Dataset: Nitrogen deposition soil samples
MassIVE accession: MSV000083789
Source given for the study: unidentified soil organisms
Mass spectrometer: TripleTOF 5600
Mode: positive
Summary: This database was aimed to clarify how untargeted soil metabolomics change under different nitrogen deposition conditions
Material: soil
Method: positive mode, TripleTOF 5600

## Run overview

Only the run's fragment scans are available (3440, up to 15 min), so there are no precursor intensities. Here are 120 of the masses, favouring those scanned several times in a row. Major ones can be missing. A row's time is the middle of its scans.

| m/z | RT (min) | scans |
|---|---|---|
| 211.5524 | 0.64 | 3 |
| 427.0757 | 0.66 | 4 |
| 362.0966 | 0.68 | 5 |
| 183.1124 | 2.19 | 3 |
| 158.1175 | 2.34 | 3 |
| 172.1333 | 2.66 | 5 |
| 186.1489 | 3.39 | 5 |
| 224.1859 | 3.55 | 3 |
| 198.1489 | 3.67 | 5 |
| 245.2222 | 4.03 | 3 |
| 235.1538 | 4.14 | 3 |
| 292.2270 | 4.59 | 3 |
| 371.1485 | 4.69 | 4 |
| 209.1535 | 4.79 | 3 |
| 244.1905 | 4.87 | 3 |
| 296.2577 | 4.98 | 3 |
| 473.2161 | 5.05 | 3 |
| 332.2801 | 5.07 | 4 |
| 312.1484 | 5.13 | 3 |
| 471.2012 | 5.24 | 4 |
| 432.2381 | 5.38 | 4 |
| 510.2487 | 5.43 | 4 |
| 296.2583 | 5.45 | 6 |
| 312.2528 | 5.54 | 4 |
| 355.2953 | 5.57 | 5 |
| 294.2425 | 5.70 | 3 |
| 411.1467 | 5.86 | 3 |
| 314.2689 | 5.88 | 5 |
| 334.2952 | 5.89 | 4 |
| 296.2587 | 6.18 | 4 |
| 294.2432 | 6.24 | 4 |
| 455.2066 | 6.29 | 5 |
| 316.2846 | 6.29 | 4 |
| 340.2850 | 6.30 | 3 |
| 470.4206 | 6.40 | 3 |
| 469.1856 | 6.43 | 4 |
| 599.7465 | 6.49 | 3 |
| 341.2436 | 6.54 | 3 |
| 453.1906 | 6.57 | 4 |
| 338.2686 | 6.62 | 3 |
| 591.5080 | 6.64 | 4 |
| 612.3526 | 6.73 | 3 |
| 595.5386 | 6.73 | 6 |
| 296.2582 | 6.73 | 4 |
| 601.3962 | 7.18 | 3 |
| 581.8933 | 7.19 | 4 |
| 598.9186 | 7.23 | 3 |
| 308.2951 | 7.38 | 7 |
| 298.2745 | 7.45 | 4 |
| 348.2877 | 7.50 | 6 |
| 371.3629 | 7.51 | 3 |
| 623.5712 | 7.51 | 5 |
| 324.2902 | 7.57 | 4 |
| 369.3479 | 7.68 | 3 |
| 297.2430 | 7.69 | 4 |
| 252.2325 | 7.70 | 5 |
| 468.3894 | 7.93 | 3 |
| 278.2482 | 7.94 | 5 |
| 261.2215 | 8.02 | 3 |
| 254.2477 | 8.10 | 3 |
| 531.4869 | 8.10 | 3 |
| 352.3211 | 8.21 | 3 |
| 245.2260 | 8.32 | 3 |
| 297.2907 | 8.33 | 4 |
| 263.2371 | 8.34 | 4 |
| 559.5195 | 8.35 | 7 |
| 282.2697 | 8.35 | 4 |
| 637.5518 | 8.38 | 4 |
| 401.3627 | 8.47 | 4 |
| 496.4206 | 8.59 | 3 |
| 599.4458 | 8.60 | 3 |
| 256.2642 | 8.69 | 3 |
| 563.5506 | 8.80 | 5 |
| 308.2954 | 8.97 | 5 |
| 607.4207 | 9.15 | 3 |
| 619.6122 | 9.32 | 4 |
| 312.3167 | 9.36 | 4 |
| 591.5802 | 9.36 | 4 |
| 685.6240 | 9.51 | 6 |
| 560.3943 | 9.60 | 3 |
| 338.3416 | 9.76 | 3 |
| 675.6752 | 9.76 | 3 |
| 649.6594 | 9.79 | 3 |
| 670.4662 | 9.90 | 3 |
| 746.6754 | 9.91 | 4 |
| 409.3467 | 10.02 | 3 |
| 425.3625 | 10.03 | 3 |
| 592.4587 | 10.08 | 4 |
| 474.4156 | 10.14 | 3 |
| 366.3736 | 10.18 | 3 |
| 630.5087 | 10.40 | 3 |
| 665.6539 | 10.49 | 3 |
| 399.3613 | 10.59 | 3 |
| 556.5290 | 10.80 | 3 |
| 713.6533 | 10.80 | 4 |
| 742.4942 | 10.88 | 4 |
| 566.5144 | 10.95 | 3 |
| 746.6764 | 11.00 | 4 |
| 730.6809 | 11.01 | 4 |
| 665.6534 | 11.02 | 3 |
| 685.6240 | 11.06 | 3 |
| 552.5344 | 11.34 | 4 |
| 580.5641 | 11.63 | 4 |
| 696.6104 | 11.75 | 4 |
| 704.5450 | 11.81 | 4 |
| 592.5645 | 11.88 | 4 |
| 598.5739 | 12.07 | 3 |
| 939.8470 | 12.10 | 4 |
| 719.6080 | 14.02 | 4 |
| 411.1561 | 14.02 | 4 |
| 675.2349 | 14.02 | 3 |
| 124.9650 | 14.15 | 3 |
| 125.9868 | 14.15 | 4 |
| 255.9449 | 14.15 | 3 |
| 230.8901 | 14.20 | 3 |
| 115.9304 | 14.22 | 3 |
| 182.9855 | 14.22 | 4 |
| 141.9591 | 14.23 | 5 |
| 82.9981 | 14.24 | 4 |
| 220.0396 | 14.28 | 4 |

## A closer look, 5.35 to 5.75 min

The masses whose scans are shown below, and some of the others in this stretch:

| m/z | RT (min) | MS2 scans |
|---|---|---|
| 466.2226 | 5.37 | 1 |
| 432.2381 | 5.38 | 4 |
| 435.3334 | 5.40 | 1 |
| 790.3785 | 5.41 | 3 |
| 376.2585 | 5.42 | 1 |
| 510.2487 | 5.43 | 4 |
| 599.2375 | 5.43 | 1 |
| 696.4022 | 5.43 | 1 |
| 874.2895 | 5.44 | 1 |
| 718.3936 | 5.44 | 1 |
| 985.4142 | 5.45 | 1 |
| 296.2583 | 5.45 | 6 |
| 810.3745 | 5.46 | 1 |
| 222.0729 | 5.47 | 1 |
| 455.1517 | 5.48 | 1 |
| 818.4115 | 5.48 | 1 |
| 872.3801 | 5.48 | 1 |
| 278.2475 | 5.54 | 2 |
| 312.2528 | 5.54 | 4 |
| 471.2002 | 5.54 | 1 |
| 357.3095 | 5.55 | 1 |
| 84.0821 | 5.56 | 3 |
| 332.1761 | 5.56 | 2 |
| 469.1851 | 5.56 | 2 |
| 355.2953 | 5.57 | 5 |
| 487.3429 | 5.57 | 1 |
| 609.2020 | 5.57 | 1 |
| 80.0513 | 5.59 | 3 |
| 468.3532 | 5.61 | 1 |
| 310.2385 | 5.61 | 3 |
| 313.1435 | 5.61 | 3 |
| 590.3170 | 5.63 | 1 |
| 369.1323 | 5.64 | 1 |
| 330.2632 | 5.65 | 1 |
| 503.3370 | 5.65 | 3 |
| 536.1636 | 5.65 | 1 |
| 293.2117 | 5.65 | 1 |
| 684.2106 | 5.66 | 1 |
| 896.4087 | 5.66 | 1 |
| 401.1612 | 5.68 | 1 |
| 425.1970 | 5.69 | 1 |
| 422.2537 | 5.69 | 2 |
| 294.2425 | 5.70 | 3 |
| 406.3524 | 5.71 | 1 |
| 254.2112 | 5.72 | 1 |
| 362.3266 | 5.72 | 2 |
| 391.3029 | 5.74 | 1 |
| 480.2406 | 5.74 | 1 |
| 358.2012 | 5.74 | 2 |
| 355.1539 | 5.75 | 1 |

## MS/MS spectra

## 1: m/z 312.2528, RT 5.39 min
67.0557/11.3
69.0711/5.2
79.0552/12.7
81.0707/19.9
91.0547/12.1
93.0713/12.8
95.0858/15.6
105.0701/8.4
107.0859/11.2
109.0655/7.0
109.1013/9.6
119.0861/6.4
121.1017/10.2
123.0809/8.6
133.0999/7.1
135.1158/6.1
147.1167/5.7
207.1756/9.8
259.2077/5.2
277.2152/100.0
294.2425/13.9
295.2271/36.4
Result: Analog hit: 5-(1,2,4a,5-tetramethyl-7-oxo-3,4,8,8a-tetrahydro-2H-naphthalen-1-yl)-3-methylpentanoic acid | CC1=CC(=O)CC2C1(C)CCC(C)C2(C)CCC(C)CC(=O)O | [M+NH4]+ | delta -26.0157 | -C2H2. Ion C18H34NO3+, neutral C18H30O3. The link is tentative.
Fragment ions: 67.0557 C5H7+; 69.0711 C5H9+; 79.0552 C6H7+; 81.0707 C6H9+; 91.0547 C7H7+; 93.0713 C7H9+; 95.0858 C7H11+; 105.0701 C8H9+; 107.0859 C8H11+; 109.0655 C7H9O+; 109.1013 C8H13+; 119.0861 C9H11+; 121.1017 C9H13+ loss of C9H21NO3; 123.0809 C8H11O+ loss of C10H23NO2; 133.0999 C10H13+; 135.1158 C10H15+ loss of C8H19NO3; 147.1167 C11H15+; 259.2077 C18H27O+ loss of 2 H2O + NH3; 277.2152 C18H29O2+ loss of H2O + NH3; 295.2271 C18H31O3+ loss of NH3

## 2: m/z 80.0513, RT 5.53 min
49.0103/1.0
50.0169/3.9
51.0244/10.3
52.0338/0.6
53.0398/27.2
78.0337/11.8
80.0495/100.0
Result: Composition C5H6N+; not identified further. Likely class: Pyridines and derivatives.
Fragment ions: 51.0244 C4H3+ loss of CH3N; 53.0398 C4H5+ loss of HCN; 80.0495 C5H6N+ precursor

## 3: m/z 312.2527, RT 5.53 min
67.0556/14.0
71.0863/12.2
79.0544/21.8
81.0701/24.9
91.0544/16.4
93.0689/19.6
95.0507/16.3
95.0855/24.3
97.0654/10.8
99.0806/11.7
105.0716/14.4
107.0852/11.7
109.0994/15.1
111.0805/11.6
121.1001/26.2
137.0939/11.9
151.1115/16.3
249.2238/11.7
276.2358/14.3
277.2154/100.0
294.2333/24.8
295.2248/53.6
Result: Composition C18H34NO3+; not identified further.
Fragment ions: 67.0556 C5H7+; 71.0863 C5H11+; 79.0544 C6H7+; 81.0701 C6H9+; 91.0544 C7H7+; 93.0689 C7H9+; 95.0507 C6H7O+; 95.0855 C7H11+; 97.0654 C6H9O+; 99.0806 C6H11O+; 107.0852 C8H11+; 111.0805 C7H11O+; 121.1001 C9H13+ loss of C9H21NO3; 151.1115 C10H15O+ loss of C8H19NO2; 249.2238 C17H29O+ loss of CH5NO2; 277.2154 C18H29O2+ loss of H2O + NH3; 295.2248 C18H31O3+ loss of NH3

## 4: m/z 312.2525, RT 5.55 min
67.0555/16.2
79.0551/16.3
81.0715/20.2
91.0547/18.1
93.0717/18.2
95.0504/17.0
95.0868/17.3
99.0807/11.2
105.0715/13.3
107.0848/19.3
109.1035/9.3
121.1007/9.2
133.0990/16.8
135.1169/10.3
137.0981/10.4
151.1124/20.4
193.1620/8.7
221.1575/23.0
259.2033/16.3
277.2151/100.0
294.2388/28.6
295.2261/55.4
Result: C18H34NO3+; most likely C18H30O3 as [M+NH4]+. No structure assigned.
Fragment ions: 67.0555 C5H7+; 79.0551 C6H7+; 91.0547 C7H7+; 95.0504 C6H7O+; 95.0868 C7H11+; 99.0807 C6H11O+; 107.0848 C8H11+; 121.1007 C9H13+ loss of C9H21NO3; 135.1169 C10H15+ loss of C8H19NO3; 151.1124 C10H15O+ loss of C8H19NO2; 277.2151 C18H29O2+ loss of H2O + NH3; 295.2261 C18H31O3+ loss of NH3

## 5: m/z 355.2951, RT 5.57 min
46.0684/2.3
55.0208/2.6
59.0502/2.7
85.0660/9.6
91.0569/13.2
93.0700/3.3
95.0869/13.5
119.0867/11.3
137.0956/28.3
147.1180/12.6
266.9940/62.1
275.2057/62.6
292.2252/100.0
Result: Composition C20H39N2O3+; not identified further. Another ion of the same compound would help confirm this.
Fragment ions: 85.0660 C5H9O+; 95.0869 C7H11+; 119.0867 C9H11+; 137.0956 C9H13O+; 147.1180 C11H15+; 292.2252 C18H30NO2+

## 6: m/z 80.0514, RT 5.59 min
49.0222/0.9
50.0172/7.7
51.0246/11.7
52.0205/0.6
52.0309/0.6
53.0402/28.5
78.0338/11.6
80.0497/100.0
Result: Composition C5H6N+; not identified further.

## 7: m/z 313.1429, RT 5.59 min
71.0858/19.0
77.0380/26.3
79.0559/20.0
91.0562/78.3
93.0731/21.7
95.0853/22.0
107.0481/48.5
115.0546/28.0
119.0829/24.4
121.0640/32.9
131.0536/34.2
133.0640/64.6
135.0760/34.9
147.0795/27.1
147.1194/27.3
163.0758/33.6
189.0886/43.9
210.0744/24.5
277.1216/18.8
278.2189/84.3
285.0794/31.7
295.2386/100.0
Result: C19H21O4+; most likely C19H20O4 as [M+H]+. No structure assigned. Much of the strong signal is not assigned to this ion.

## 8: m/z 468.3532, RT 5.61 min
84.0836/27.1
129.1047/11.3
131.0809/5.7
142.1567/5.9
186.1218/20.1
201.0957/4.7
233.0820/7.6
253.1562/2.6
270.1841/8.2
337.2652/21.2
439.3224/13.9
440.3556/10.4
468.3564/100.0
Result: Precursor loses CO to 440.3556. Low-mass fragments fit 131.0809 C5H11N2O2+.

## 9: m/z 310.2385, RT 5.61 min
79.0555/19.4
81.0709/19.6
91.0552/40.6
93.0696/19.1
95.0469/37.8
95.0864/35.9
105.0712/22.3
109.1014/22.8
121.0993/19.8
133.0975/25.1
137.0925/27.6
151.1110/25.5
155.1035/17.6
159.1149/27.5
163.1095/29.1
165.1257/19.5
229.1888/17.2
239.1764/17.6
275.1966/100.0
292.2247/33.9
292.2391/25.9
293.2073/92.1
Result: Ion formula probably C18H32NO3+.

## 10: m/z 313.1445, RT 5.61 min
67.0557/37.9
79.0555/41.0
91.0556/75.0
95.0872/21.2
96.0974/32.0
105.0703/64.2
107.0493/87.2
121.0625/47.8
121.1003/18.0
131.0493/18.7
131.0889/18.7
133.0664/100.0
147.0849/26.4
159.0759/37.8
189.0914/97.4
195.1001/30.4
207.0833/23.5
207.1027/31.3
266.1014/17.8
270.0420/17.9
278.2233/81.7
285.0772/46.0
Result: C19H21O4+; most likely C19H20O4 as [M+H]+. No structure assigned.
Fragment ions: 67.0557 C5H7+; 79.0555 C6H7+; 91.0556 C7H7+; 105.0703 C8H9+; 107.0493 C7H7O+; 121.1003 C9H13+ loss of C10H8O4; 131.0493 C9H7O+ loss of C10H14O3; 133.0664 C9H9O+ loss of C10H12O3; 189.0914 C12H13O2+ loss of C7H8O2; 195.1001 C11H15O3+ loss of C8H6O; 207.1027 C12H15O3+ loss of C7H6O

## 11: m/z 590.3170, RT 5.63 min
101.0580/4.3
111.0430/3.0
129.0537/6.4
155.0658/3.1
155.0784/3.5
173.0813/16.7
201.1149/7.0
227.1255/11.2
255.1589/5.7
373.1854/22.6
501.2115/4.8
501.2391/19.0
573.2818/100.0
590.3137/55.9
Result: Composition C28H48NO12+; not identified further. This scan alone may not settle the call.

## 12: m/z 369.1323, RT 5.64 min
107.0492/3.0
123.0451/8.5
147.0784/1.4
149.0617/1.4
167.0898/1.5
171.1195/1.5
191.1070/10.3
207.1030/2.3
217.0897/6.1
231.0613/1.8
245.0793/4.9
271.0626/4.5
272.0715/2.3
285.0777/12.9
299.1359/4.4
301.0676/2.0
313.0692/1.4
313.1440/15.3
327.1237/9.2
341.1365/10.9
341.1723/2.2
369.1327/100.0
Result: Tentatively Glycycoumarin, COc1c(CC=C(C)C)c(O)cc2oc(=O)c(-c3ccc(O)cc3O)cc12 or a related isomer (C21H20O6, [M+H]+). This scan alone may not settle the call.
Fragment ions: 107.0492 C7H7O+; 123.0451 C7H7O2+; 191.1070 C12H15O2+ loss of C9H6O4; 207.1030 C12H15O3+ loss of C9H6O3; 245.0793 C14H13O4+ loss of C7H8O2; 271.0626 C15H11O5+ loss of C6H10O; 285.0777 C16H13O5+ loss of C5H8O; 313.0692 C17H13O6+ loss of C4H8; 313.1440 C19H21O4+ loss of C2O2; 327.1237 C19H19O5+ loss of C2H2O; 341.1365 C20H21O5+ loss of CO; 369.1327 C21H21O6+ precursor
Structure candidates for C21H20O6 [M+H]+, most likely first: Glycycoumarin, COc1c(CC=C(C)C)c(O)cc2oc(=O)c(-c3ccc(O)cc3O)cc12 (0.20); Isoglycycoumarin, COc1c2c(cc3oc(=O)c(-c4ccc(O)cc4O)cc13)OC(C)(C)CC2 (0.07); none of these (0.73)

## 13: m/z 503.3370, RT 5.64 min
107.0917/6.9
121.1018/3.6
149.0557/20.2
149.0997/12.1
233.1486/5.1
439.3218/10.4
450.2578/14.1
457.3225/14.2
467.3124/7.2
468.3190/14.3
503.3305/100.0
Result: Precursor loses CH2O2 + H2O to 439.3218. Low-mass fragments fit 121.1018 C9H13+.

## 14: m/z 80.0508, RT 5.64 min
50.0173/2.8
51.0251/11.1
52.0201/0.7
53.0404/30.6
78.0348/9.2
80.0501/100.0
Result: Composition C5H6N+; not identified further.

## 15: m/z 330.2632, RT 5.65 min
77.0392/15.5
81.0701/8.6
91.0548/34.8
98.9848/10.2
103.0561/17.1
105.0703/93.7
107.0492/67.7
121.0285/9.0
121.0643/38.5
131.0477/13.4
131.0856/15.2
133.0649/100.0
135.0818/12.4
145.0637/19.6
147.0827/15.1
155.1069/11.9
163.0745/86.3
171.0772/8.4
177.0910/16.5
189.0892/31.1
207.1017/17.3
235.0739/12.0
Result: Ion formula probably C18H36NO4+.
Fragment ions: 77.0392 C6H5+; 81.0701 C6H9+; 91.0548 C7H7+; 105.0703 C8H9+; 107.0492 C7H7O+; 121.0285 C7H5O2+; 121.0643 C8H9O+; 131.0477 C9H7O+; 131.0856 C10H11+; 133.0649 C9H9O+; 135.0818 C9H11O+; 145.0637 C10H9O+; 155.1069 C9H15O2+ loss of C9H21NO2; 163.0745 C10H11O2+; 177.0910 C11H13O2+

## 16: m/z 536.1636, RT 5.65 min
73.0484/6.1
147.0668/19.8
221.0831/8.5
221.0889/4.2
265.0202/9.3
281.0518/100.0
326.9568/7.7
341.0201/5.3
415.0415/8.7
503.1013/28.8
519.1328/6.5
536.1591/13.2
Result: Reads as siloxane background ion.

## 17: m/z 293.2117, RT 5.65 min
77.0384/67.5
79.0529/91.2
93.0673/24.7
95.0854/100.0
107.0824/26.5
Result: Candidate ion formulas, none certain: C18H29O3+, score 0.69. Under C18H29O3+: assigned product ions: 95.0854 C7H11+, 79.0529 C6H7+, 77.0384 C6H5+.

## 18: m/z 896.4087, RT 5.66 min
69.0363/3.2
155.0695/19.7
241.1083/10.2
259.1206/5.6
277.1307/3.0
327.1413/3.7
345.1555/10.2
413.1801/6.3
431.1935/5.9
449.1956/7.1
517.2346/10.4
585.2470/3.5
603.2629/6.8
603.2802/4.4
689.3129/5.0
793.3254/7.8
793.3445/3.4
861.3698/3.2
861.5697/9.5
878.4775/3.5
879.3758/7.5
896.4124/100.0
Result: Ion formula probably C40H66NO21+. This scan alone may not settle the call.
Fragment ions: 155.0695 C8H11O3+; 241.1083 C12H17O5+; 327.1413 C16H23O7+; 345.1555 C16H25O8+; 413.1801 C20H29O9+; 431.1935 C20H31O10+; 449.1956 C27H29O6+; 603.2629 C28H43O14+; 689.3129 C25H53O21+; 793.3254 C39H53O17+; 793.3445 C36H57O19+ loss of C4H9NO2; 861.3698 C40H61O20+ loss of H2O + NH3; 896.4124 C40H66NO21+ precursor

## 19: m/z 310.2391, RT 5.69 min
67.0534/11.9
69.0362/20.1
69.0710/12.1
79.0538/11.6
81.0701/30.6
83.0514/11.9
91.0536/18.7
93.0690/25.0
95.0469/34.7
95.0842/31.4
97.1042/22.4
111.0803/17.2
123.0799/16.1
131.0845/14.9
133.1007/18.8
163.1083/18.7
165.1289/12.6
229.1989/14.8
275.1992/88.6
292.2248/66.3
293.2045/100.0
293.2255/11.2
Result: Ion formula probably C18H32NO3+.
Fragment ions: 67.0534 C5H7+; 69.0710 C5H9+; 79.0538 C6H7+; 81.0701 C6H9+; 91.0536 C7H7+; 93.0690 C7H9+; 95.0842 C7H11+; 111.0803 C7H11O+ loss of C11H21NO2; 123.0799 C8H11O+ loss of C10H21NO2; 131.0845 C10H11+; 133.1007 C10H13+ loss of C8H19NO3; 165.1289 C11H17O+ loss of C7H15NO2; 275.1992 C18H27O2+ loss of H2O + NH3; 292.2248 C18H30NO2+ loss of H2O

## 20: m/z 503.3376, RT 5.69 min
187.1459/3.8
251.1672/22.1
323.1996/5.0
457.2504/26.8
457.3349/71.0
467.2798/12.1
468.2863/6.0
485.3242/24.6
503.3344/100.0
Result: Ion formula probably C30H47O6+.
Fragment ions: 457.3349 C29H45O4+ loss of CH2O2; 485.3242 C30H45O5+ loss of H2O; 503.3344 C30H47O6+ precursor

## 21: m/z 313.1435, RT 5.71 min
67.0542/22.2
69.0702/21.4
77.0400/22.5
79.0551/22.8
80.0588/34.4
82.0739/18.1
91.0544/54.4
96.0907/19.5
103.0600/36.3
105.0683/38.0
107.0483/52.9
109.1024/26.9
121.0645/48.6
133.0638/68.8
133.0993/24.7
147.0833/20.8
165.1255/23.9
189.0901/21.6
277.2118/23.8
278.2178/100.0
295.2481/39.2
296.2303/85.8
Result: Composition C19H21O4+; not identified further. This scan alone may not settle the call. Much of the strong signal is not assigned to this ion.

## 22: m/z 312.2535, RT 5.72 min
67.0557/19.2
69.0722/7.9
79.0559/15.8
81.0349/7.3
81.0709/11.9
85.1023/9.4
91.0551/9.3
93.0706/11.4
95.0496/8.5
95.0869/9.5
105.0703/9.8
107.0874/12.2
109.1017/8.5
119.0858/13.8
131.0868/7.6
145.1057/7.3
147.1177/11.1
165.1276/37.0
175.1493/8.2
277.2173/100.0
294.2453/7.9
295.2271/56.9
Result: C18H34NO3+; most likely C18H30O3 as [M+NH4]+. No structure assigned.
Fragment ions: 67.0557 C5H7+; 81.0349 C5H5O+; 81.0709 C6H9+; 85.1023 C6H13+; 91.0551 C7H7+; 93.0706 C7H9+; 95.0496 C6H7O+; 95.0869 C7H11+; 105.0703 C8H9+; 109.1017 C8H13+; 119.0858 C9H11+; 131.0868 C10H11+; 147.1177 C11H15+; 165.1276 C11H17O+ loss of C7H17NO2; 277.2173 C18H29O2+ loss of H2O + NH3; 294.2453 C18H32NO2+ loss of H2O; 295.2271 C18H31O3+ loss of NH3
Structure candidates for C18H30O3 [M+NH4]+, most likely first: 8-(5-hexylfuran-2-yl)octanoic acid, CCCCCCc1ccc(CCCCCCCC(=O)O)o1 (0.42); 5-pentyl-2-furannonanoic acid, CCCCCc1ccc(CCCCCCCCC(=O)O)o1 (0.04); none of these (0.54)

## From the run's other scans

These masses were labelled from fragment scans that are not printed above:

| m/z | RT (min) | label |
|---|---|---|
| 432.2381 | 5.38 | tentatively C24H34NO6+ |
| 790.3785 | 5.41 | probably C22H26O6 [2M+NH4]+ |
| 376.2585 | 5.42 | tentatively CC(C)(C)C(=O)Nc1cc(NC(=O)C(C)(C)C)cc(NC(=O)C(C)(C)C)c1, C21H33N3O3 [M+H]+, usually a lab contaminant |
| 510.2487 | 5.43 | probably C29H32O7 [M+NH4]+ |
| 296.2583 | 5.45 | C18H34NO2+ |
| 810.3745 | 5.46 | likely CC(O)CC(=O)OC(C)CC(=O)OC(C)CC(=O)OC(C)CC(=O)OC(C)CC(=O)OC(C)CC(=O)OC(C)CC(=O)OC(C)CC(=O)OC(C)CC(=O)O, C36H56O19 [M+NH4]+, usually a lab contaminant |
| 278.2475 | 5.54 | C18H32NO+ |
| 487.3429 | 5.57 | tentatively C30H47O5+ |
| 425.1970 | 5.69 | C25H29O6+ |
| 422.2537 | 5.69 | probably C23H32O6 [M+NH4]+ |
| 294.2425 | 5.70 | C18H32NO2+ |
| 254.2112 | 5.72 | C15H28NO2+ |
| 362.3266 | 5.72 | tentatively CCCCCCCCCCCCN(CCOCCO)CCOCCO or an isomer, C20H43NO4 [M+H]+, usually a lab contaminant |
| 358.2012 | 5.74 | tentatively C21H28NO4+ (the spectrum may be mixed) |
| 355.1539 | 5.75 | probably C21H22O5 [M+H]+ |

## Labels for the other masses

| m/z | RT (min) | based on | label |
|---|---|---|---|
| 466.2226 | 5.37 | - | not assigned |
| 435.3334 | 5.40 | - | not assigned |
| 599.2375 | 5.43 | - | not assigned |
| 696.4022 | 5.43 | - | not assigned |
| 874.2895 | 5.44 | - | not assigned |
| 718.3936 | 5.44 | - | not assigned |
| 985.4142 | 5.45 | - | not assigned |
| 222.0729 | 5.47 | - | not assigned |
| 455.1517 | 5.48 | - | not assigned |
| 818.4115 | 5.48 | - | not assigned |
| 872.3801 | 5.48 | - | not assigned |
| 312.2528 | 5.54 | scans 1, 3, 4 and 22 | probably C18H30O3 [M+NH4]+ |
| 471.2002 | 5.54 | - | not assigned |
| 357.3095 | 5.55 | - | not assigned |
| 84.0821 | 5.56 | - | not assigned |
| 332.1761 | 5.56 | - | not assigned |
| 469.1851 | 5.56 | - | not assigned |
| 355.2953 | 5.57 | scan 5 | probably C20H39N2O3+ |
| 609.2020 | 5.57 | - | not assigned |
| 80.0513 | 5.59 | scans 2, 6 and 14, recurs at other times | C5H6N+ (perhaps background, or a peak's tail) |
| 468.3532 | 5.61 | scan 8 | not assigned |
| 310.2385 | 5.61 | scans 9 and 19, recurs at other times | tentatively C18H32NO3+ (perhaps background, or a peak's tail) |
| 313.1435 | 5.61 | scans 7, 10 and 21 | probably C19H20O4 [M+H]+ (the spectrum may be mixed) |
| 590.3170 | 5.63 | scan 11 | probably C28H48NO12+ |
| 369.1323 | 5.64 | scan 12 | tentatively Glycycoumarin or an isomer, C21H20O6 [M+H]+ |
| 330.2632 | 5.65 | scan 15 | tentatively C18H36NO4+ |
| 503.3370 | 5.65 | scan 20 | tentatively C30H47O6+ |
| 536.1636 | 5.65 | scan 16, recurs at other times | probably a siloxane background ion (perhaps background, or a peak's tail) |
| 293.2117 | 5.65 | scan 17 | not assigned |
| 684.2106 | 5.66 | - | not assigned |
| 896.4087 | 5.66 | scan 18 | tentatively C40H66NO21+ |
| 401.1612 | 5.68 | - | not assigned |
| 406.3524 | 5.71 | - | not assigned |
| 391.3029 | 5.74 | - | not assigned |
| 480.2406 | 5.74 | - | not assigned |